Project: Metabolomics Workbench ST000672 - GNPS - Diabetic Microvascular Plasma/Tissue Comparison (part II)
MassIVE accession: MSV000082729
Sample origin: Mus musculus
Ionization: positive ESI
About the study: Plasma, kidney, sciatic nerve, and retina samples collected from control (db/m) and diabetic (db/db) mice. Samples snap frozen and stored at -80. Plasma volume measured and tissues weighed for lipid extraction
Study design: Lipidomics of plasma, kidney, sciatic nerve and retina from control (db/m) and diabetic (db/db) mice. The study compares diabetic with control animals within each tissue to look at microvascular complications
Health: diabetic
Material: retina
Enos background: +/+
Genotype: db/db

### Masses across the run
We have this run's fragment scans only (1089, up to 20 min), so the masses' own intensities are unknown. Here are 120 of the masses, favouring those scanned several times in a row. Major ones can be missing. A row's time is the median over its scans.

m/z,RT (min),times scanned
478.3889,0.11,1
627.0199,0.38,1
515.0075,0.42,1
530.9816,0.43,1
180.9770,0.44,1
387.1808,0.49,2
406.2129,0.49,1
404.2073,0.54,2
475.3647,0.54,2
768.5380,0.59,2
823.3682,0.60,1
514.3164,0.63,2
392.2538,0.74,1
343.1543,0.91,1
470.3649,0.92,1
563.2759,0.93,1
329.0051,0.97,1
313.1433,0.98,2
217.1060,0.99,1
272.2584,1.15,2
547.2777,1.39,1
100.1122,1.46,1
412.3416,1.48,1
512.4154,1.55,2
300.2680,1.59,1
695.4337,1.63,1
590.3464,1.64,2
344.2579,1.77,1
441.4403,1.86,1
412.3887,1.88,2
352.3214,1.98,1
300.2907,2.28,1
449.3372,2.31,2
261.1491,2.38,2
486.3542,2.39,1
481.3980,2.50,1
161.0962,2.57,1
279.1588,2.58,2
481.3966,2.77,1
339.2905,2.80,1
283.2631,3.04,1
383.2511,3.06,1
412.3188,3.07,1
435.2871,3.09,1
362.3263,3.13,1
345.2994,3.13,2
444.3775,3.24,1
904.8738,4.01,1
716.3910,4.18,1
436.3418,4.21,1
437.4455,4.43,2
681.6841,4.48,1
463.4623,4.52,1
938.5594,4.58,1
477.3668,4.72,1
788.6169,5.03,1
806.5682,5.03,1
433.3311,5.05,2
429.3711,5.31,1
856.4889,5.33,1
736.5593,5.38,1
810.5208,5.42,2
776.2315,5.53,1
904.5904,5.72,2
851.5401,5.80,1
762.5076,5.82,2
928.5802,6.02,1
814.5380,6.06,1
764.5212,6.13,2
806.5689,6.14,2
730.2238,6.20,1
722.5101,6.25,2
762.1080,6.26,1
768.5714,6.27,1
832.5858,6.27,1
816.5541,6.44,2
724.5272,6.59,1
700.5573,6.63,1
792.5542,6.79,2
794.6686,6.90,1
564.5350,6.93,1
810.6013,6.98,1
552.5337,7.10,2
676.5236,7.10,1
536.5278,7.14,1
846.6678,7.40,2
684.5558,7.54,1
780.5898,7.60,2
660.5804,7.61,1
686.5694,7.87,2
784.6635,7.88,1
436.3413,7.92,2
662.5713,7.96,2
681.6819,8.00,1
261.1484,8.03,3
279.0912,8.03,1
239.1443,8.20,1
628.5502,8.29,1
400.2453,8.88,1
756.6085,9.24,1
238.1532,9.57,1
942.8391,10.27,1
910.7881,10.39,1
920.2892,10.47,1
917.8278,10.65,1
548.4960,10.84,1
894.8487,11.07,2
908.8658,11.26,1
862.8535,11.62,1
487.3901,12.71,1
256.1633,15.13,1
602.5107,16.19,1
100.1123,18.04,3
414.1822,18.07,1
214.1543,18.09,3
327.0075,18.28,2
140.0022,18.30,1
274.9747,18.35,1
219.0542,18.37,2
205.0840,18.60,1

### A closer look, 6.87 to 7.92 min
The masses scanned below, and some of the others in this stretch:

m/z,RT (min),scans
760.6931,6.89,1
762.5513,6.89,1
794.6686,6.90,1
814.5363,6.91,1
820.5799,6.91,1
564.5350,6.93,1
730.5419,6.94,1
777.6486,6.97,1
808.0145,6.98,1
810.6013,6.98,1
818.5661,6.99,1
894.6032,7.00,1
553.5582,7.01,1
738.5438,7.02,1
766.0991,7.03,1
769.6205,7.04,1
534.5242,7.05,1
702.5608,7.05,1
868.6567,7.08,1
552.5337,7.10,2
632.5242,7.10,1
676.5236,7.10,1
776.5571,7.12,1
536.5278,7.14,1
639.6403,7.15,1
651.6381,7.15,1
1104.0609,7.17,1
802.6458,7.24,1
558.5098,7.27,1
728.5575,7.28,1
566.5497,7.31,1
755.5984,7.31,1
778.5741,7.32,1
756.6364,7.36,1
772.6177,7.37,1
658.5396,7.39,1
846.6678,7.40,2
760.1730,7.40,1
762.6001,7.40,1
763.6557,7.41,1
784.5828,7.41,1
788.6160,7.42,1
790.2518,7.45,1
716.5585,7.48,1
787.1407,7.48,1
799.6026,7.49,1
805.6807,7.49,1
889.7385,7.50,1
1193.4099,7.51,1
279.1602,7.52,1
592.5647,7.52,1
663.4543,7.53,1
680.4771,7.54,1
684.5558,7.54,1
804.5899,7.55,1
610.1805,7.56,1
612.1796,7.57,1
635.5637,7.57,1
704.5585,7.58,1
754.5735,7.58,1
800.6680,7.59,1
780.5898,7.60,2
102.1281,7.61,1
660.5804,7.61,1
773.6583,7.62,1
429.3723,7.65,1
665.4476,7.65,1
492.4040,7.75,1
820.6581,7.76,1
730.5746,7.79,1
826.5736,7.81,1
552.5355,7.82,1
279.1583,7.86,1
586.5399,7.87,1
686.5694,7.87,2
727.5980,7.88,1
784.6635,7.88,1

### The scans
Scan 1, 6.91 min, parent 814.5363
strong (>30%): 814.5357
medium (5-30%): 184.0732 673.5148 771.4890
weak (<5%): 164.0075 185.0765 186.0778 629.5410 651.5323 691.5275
Best ion formula, uncertain: C45H78NNaO8P+.

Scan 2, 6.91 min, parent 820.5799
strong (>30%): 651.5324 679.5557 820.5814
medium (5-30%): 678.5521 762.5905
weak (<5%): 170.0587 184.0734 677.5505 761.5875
Best ion formula, uncertain: C47H83NO8P+. Class: Glycerophospholipids.
Annotated peaks: m/z 820.5814 C47H83NO8P+ (precursor); m/z 184.0734 C5H15NO4P+

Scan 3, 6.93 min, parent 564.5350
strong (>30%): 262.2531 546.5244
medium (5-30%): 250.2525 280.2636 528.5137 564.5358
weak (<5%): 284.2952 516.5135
Tentatively the lipid Cer 36:2;O2 (C36H69NO3, [M+H]+).
Annotated peaks: m/z 564.5358 C36H70NO3+ (precursor); m/z 546.5244 C36H68NO2+ (loss of H2O); m/z 528.5137 C36H66NO+ (loss of 2 H2O); m/z 280.2636 C18H34NO+; m/z 262.2531 C18H32N+; m/z 250.2525 C17H32N+

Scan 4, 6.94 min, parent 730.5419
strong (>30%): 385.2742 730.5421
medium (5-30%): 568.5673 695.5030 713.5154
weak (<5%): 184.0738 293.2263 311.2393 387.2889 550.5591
Level 3: DG 22:6_22:6 | C47H68O5 | [M+NH4]+.
Annotated peaks: m/z 730.5421 C47H72NO5+ (precursor); m/z 713.5154 C47H69O5+ (loss of NH3); m/z 695.5030 C47H67O4+ (loss of H2O + NH3); m/z 385.2742 C25H37O3+; m/z 311.2393 C22H31O+; m/z 293.2263 C22H29+

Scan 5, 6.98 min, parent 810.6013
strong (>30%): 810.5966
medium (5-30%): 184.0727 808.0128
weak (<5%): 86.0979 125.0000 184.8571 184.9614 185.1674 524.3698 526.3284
phosphatidylcholine; PC 38:4; C46H84NO8P; [M+H]+.
Annotated peaks: m/z 810.5966 C46H85NO8P+ (precursor); m/z 524.3698 C26H55NO7P+; m/z 184.0727 C5H15NO4P+; m/z 125.0000 C2H6O4P+

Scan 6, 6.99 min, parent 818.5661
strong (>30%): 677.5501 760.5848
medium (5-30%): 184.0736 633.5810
Best ion formula, uncertain: C47H81NO8P+. Class: Glycerophospholipids.
Annotated peaks: m/z 677.5501 C45H73O4+; m/z 633.5810 C41H77O4+; m/z 184.0736 C5H15NO4P+

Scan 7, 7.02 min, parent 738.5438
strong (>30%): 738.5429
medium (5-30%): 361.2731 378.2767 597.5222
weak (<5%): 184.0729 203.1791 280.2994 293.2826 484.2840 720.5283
Composition C42H77NO7P+; not identified further. Class: Glycerophospholipids.
Annotated peaks: m/z 738.5429 C42H77NO7P+ (precursor); m/z 597.5222 C40H69O3+; m/z 484.2840 C25H43NO6P+; m/z 378.2767 C19H41NO4P+; m/z 361.2731 C23H37O3+; m/z 293.2826 C20H37O+; m/z 280.2994 C19H38N+; m/z 203.1791 C15H23+; m/z 184.0729 C5H15NO4P+

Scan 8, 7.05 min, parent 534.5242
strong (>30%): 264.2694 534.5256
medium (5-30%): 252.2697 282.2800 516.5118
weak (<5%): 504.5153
Composition C35H68NO2+; not identified further. Class: Sphingolipids.
Annotated peaks: m/z 534.5256 C35H68NO2+ (precursor); m/z 516.5118 C35H66NO+ (loss of H2O); m/z 282.2800 C18H36NO+; m/z 264.2694 C18H34N+; m/z 252.2697 C17H34N+

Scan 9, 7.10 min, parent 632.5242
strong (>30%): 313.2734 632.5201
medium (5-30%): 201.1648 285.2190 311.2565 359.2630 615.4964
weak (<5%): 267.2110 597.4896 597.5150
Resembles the [M+NH4]+ spectrum of DG 36:6 (m/z 630.5092); the precursor differs by +H2. Likely C39H66O5, observed as [M+NH4]+. The formula is firmer than the structure.
Annotated peaks: m/z 632.5201 C39H70NO5+ (precursor); m/z 615.4964 C39H67O5+ (loss of NH3); m/z 313.2734 C19H37O3+; m/z 311.2565 C19H35O3+; m/z 267.2110 C20H27+; m/z 201.1648 C15H21+

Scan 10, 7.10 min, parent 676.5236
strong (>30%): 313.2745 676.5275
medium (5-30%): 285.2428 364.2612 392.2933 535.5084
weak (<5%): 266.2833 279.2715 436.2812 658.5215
Likely formula C37H74NO7P ([M+H]+, ion C37H75NO7P+). Class: Glycerophospholipids.
Annotated peaks: m/z 676.5275 C37H75NO7P+ (precursor); m/z 658.5215 C37H73NO6P+ (loss of H2O); m/z 535.5084 C35H67O3+; m/z 436.2812 C21H43NO6P+; m/z 392.2933 C20H43NO4P+; m/z 364.2612 C18H39NO4P+; m/z 313.2745 C19H37O3+; m/z 285.2428 C17H33O3+; m/z 266.2833 C18H36N+

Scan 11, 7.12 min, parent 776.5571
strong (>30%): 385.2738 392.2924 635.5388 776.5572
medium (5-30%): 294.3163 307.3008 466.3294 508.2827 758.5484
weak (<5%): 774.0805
Tentatively the lipid PE O-40:7 (C45H78NO7P, [M+H]+).
Annotated peaks: m/z 776.5572 C45H79NO7P+ (precursor); m/z 758.5484 C45H77NO6P+ (loss of H2O); m/z 508.2827 C27H43NO6P+; m/z 392.2924 C20H43NO4P+; m/z 307.3008 C21H39O+; m/z 294.3163 C20H40N+

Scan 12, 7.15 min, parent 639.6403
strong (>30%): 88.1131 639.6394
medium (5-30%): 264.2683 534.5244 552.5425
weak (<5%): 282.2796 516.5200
Low-mass fragments fit 88.1131 C5H14N+. Formula candidates: C40H83N2O3+ 0.30.

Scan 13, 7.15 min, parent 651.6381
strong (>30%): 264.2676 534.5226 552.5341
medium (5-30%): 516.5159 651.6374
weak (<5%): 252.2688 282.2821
[M+NH4]+ of Cer 41:2;O2, C41H79NO3.
Annotated peaks: m/z 651.6374 C41H83N2O3+ (precursor); m/z 552.5341 C35H70NO3+ (loss of C6H13N); m/z 534.5226 C35H68NO2+; m/z 264.2676 C18H34N+

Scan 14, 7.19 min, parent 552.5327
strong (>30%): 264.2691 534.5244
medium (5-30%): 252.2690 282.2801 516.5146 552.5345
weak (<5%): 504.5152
[M+H]+ of Cer 18:1;O2/17:0, C35H69NO3 (rule-based lipid annotation).
Annotated peaks: m/z 552.5345 C35H70NO3+ (precursor); m/z 534.5244 C35H68NO2+ (loss of H2O); m/z 516.5146 C35H66NO+ (loss of 2 H2O); m/z 282.2801 C18H36NO+; m/z 264.2691 C18H34N+; m/z 252.2690 C17H34N+

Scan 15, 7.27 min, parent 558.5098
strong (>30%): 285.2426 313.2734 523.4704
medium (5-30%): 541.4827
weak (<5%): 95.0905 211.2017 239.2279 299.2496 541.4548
diacylglycerol; DG 14:0_16:0; C33H64O5; [M+NH4]+.
Annotated peaks: m/z 541.4827 C33H65O5+ (loss of NH3); m/z 523.4704 C33H63O4+ (loss of H2O + NH3); m/z 313.2734 C19H37O3+; m/z 285.2426 C17H33O3+

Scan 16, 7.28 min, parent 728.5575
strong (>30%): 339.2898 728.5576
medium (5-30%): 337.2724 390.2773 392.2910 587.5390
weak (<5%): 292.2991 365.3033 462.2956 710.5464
Likely formula C41H78NO7P ([M+H]+, ion C41H79NO7P+). Class: Glycerophospholipids.
Annotated peaks: m/z 728.5576 C41H79NO7P+ (precursor); m/z 710.5464 C41H77NO6P+ (loss of H2O); m/z 587.5390 C39H71O3+; m/z 462.2956 C23H45NO6P+; m/z 392.2910 C20H43NO4P+; m/z 365.3033 C23H41O3+; m/z 339.2898 C21H39O3+; m/z 337.2724 C21H37O3+

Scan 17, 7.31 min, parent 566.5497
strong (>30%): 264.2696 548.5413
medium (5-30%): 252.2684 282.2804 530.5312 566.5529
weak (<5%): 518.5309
Fragments are those of a ceramide. Mass fits Cer 18:1;O2/18:0, C36H71NO3, as [M+H]+.
Annotated peaks: m/z 566.5529 C36H72NO3+ (precursor); m/z 548.5413 C36H70NO2+ (loss of H2O); m/z 530.5312 C36H68NO+ (loss of 2 H2O); m/z 282.2804 C18H36NO+; m/z 264.2696 C18H34N+; m/z 252.2684 C17H34N+

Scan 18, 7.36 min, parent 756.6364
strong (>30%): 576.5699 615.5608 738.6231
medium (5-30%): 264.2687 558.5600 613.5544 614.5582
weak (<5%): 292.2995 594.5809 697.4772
Likely formula C44H85NO8 ([M+H]+, ion C44H86NO8+). Class: Sphingolipids.
Annotated peaks: m/z 738.6231 C44H84NO7+ (loss of H2O); m/z 615.5608 C37H75O6+; m/z 613.5544 C41H73O3+; m/z 594.5809 C38H76NO3+; m/z 576.5699 C38H74NO2+; m/z 558.5600 C38H72NO+; m/z 264.2687 C18H34N+

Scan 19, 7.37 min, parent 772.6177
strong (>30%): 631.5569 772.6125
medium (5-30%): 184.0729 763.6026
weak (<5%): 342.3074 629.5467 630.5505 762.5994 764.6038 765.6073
ether phosphatidylcholine; PC O-36:2; C44H86NO7P; [M+H]+. Only the total of carbons and double bonds is known.
Annotated peaks: m/z 184.0729 C5H15NO4P+

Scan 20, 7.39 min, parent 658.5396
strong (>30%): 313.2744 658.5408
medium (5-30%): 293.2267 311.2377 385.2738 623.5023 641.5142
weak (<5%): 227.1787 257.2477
The fragments point to diacylglycerol: DG 16:0_22:6, C41H68O5, [M+NH4]+.
Annotated peaks: m/z 658.5408 C41H72NO5+ (precursor); m/z 641.5142 C41H69O5+ (loss of NH3); m/z 623.5023 C41H67O4+ (loss of H2O + NH3); m/z 385.2738 C25H37O3+; m/z 313.2744 C19H37O3+; m/z 311.2377 C22H31O+; m/z 293.2267 C22H29+

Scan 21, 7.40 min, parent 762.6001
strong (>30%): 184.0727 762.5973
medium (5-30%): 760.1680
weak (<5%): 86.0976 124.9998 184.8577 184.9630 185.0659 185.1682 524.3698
Level 3: PC 34:0 | C42H84NO8P | [M+H]+.
Annotated peaks: m/z 762.5973 C42H85NO8P+ (precursor); m/z 524.3698 C26H55NO7P+; m/z 184.0727 C5H15NO4P+; m/z 124.9998 C2H6O4P+; m/z 86.0976 C5H12N+

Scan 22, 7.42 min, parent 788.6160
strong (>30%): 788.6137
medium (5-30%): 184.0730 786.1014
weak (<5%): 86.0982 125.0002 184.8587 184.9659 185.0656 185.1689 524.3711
PC 36:1, C44H86NO8P, [M+H]+; phosphatidylcholine by its class-specific fragments.
Annotated peaks: m/z 788.6137 C44H87NO8P+ (precursor); m/z 524.3711 C26H55NO7P+; m/z 184.0730 C5H15NO4P+; m/z 125.0002 C2H6O4P+

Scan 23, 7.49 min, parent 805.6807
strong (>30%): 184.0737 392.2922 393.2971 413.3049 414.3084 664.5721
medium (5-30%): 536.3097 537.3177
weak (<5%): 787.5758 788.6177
Best ion formula, uncertain: C45H94N2O7P+. This scan alone may not settle the call.
Annotated peaks: m/z 392.2922 C20H43NO4P+; m/z 184.0737 C5H15NO4P+

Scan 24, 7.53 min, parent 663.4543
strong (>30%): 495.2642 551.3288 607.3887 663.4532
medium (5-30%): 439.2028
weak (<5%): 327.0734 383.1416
[M+H]+, C42H63O4P, CC(C)(C)c1ccc(OP(=O)(Oc2ccc(C(C)(C)C)cc2C(C)(C)C)Oc2ccc(C(C)(C)C)cc2C(C)(C)C)c(C(C)(C)C)c1, Tris(2,4-di-tert-butylphenyl)phosphate [level 2] Regioisomers cannot be ruled out by MS2. (Organic phosphoric acids and derivatives).
Annotated peaks: m/z 663.4532 C42H64O4P+ (precursor); m/z 607.3887 C38H56O4P+ (loss of C4H8); m/z 551.3288 C34H48O4P+; m/z 495.2642 C30H40O4P+; m/z 439.2028 C26H32O4P+; m/z 383.1416 C22H24O4P+

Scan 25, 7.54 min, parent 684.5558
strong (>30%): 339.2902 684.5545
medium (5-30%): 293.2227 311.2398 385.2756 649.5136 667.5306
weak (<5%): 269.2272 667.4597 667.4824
DG 18:1_22:6, C43H70O5, [M+NH4]+; diacylglycerol by its class-specific fragments.
Annotated peaks: m/z 684.5545 C43H74NO5+ (precursor); m/z 667.5306 C43H71O5+ (loss of NH3); m/z 385.2756 C25H37O3+; m/z 339.2902 C21H39O3+

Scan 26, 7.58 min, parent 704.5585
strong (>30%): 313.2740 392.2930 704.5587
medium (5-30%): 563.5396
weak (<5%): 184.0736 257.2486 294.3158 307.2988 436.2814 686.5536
Likely formula C39H78NO7P ([M+H]+, ion C39H79NO7P+). Class: Glycerophospholipids.
Annotated peaks: m/z 704.5587 C39H79NO7P+ (precursor); m/z 563.5396 C37H71O3+; m/z 436.2814 C21H43NO6P+; m/z 392.2930 C20H43NO4P+; m/z 313.2740 C19H37O3+; m/z 307.2988 C21H39O+; m/z 294.3158 C20H40N+; m/z 184.0736 C5H15NO4P+

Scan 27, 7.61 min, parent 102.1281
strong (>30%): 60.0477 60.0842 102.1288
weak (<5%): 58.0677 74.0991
Best ion formula, uncertain: C6H16N+.

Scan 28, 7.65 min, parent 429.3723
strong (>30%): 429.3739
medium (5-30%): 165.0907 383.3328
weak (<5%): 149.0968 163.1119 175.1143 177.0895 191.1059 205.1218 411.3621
Composition C29H49O2+; not identified further. Class: Prenol lipids. This scan alone may not settle the call.
Annotated peaks: m/z 429.3739 C29H49O2+ (precursor); m/z 411.3621 C29H47O+ (loss of H2O); m/z 383.3328 C27H43O+ (loss of C2H6O); m/z 205.1218 C13H17O2+; m/z 191.1059 C12H15O2+; m/z 165.0907 C10H13O2+; m/z 163.1119 C11H15O+; m/z 149.0968 C10H13O+

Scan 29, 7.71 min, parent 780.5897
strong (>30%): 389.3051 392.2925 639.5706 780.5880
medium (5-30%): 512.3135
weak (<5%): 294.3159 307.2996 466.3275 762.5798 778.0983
Tentatively the lipid PE O-40:5 (C45H82NO7P, [M+H]+).
Annotated peaks: m/z 780.5880 C45H83NO7P+ (precursor); m/z 762.5798 C45H81NO6P+ (loss of H2O); m/z 639.5706 C43H75O3+; m/z 512.3135 C27H47NO6P+; m/z 392.2925 C20H43NO4P+; m/z 389.3051 C25H41O3+; m/z 307.2996 C21H39O+; m/z 294.3159 C20H40N+

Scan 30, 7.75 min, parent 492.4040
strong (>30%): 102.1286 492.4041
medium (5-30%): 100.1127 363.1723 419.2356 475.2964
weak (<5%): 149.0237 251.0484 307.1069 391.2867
Best ion formula, uncertain: C30H54NO4+. The call may need more than this one scan.

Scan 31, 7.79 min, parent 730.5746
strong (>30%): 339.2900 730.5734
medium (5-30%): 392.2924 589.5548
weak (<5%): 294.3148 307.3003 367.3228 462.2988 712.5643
Likely formula C41H80NO7P ([M+H]+, ion C41H81NO7P+). Class: Glycerophospholipids.
Annotated peaks: m/z 730.5734 C41H81NO7P+ (precursor); m/z 712.5643 C41H79NO6P+ (loss of H2O); m/z 589.5548 C39H73O3+; m/z 462.2988 C23H45NO6P+; m/z 392.2924 C20H43NO4P+; m/z 339.2900 C21H39O3+; m/z 307.3003 C21H39O+; m/z 294.3148 C20H40N+

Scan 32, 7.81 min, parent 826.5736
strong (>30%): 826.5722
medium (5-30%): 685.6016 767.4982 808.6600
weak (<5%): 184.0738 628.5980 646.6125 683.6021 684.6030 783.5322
Tentatively the lipid PE O-42:7 (C47H82NO7P, [M+Na]+). This ion alone may not settle the call.
Annotated peaks: m/z 826.5722 C47H82NNaO7P+ (precursor); m/z 783.5322 C45H77NaO7P+ (loss of C2H5N); m/z 767.4982 C44H73NaO7P+ (loss of C3H9N); m/z 683.6021 C45H79O4+; m/z 646.6125 C42H80NO3+

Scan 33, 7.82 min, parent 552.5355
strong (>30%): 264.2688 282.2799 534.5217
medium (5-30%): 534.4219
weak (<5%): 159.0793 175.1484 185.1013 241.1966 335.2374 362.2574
Cer 18:1;O2/17:0, C35H69NO3, [M+H]+; ceramide by its class-specific fragments. Double-bond positions are not determined.
Annotated peaks: m/z 534.5217 C35H68NO2+ (loss of H2O); m/z 282.2799 C18H36NO+; m/z 264.2688 C18H34N+; m/z 241.1966 C18H25+; m/z 175.1484 C13H19+

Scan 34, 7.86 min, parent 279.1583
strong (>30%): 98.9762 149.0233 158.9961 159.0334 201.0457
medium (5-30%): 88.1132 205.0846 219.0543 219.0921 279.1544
Best ion formula, uncertain: C16H23O4+. May be an in-source fragment. Much of the strong signal is not assigned to this ion.

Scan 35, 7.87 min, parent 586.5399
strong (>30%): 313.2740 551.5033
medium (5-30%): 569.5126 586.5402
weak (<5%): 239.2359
DG 16:0_16:0, C35H68O5, [M+NH4]+; diacylglycerol by its class-specific fragments. The spectrum gives chain length, not branching or attachment site.
Annotated peaks: m/z 586.5402 C35H72NO5+ (precursor); m/z 569.5126 C35H69O5+ (loss of NH3); m/z 551.5033 C35H67O4+ (loss of H2O + NH3); m/z 313.2740 C19H37O3+

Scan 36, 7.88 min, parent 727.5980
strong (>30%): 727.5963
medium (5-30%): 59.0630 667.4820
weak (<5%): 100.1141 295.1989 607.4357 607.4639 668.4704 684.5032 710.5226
Best ion formula, uncertain: C45H79N2O5+. This ion alone may not settle the call.

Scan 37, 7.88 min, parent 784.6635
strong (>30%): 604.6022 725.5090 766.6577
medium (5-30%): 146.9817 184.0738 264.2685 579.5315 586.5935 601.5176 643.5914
Likely formula C46H89NO8 ([M+H]+, ion C46H90NO8+). Class: Sphingolipids.
Annotated peaks: m/z 766.6577 C46H88NO7+ (loss of H2O); m/z 643.5914 C39H79O6+; m/z 604.6022 C40H78NO2+; m/z 586.5935 C40H76NO+; m/z 264.2685 C18H34N+

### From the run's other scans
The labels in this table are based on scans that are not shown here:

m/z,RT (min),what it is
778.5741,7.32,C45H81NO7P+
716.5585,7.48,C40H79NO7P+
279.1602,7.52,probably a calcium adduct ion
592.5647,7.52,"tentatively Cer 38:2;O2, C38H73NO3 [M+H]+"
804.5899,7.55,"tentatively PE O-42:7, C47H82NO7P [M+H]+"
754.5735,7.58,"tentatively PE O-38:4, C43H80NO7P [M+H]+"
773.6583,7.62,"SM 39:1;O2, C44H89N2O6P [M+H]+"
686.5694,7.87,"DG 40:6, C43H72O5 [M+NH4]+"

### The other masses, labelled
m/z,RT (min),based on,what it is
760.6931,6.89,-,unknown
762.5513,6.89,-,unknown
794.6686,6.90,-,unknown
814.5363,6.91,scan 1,tentatively C45H78NNaO8P+
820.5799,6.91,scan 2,tentatively C47H83NO8P+
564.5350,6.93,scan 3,"tentatively Cer 36:2;O2, C36H69NO3 [M+H]+"
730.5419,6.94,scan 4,"DG 22:6_22:6, C47H68O5 [M+NH4]+"
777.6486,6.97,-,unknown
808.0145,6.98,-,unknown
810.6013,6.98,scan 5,"PC 38:4, C46H84NO8P [M+H]+"
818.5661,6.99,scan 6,tentatively C47H81NO8P+
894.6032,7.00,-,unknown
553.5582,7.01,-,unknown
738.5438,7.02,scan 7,C42H77NO7P+
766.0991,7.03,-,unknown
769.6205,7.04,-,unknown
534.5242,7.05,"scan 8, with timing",probably [M+H-H2O]+ of the molecule that gives 552.5337 (Cer 18:1;O2/17:0)
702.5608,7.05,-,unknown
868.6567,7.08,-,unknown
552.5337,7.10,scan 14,"Cer 18:1;O2/17:0, C35H69NO3 [M+H]+"
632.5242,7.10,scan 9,probably C39H66O5 [M+NH4]+
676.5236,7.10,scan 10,probably C37H74NO7P [M+H]+
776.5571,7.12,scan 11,"tentatively PE O-40:7, C45H78NO7P [M+H]+"
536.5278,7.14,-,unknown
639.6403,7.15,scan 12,unknown
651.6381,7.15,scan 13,"Cer 41:2;O2, C41H79NO3 [M+NH4]+"
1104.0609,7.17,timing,probably [2M+H]+ of the molecule that gives 552.5337 (Cer 18:1;O2/17:0)
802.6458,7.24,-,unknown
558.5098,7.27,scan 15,"DG 14:0_16:0, C33H64O5 [M+NH4]+"
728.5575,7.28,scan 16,probably C41H78NO7P [M+H]+
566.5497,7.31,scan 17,"Cer 18:1;O2/18:0, C36H71NO3 [M+H]+"
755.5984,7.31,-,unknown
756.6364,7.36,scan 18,probably C44H85NO8 [M+H]+
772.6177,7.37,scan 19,"PC O-36:2, C44H86NO7P [M+H]+"
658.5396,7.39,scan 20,"DG 16:0_22:6, C41H68O5 [M+NH4]+"
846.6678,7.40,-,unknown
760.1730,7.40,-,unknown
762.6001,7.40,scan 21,"PC 34:0, C42H84NO8P [M+H]+"
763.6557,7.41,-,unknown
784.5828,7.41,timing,probably [M+Na]+ of the molecule that gives 762.6001 (PC 34:0)
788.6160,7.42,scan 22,"PC 36:1, C44H86NO8P [M+H]+"
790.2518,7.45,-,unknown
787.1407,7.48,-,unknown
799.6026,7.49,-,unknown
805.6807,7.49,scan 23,tentatively C45H94N2O7P+
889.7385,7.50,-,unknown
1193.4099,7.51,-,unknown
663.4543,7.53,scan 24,"putatively Tris(2,4-di-tert-butylphenyl)phosphate, C42H63O4P [M+H]+, usually a lab contaminant"
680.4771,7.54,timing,"probably [M+NH4]+ of the molecule that gives 663.4543 (putatively Tris(2,4-di-tert-butylphenyl)phosphate), usually a lab contaminant"
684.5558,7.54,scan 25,"DG 18:1_22:6, C43H70O5 [M+NH4]+"
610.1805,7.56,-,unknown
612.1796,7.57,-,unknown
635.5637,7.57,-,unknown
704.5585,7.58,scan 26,probably C39H78NO7P [M+H]+
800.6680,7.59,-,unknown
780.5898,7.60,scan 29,"tentatively PE O-40:5, C45H82NO7P [M+H]+"
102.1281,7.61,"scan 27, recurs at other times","tentatively C6H16N+ (perhaps background, or a peak's tail)"
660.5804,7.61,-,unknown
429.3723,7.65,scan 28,probably C29H49O2+
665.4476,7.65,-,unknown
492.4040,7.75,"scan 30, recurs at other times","tentatively C30H54NO4+ (perhaps background, or a peak's tail)"
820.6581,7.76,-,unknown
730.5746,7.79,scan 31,probably C41H80NO7P [M+H]+
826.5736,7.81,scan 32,"tentatively PE O-42:7, C47H82NO7P [M+Na]+"
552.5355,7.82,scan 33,"Cer 18:1;O2/17:0, C35H69NO3 [M+H]+"
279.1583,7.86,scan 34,tentatively C16H23O4+ (the spectrum may be mixed)
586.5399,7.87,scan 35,"DG 16:0_16:0, C35H68O5 [M+NH4]+"
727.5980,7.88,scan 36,tentatively C45H79N2O5+
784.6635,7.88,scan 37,probably C46H89NO8 [M+H]+

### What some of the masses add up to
- At 7.10 min, 3 masses probably come from one molecule, Cer 18:1;O2/17:0 (C35H69NO3): 552.5337 [M+H]+, 534.5242 [M+H-H2O]+ and 1104.0609 [2M+H]+.
- At 7.40 min, 2 masses probably come from one molecule, PC 34:0 (C42H84NO8P): 762.6001 [M+H]+ and 784.5828 [M+Na]+.
- At 7.53 min, 2 masses probably come from one molecule, putatively Tris(2,4-di-tert-butylphenyl)phosphate (C42H63O4P), usually a lab contaminant: 663.4543 [M+H]+ and 680.4771 [M+NH4]+.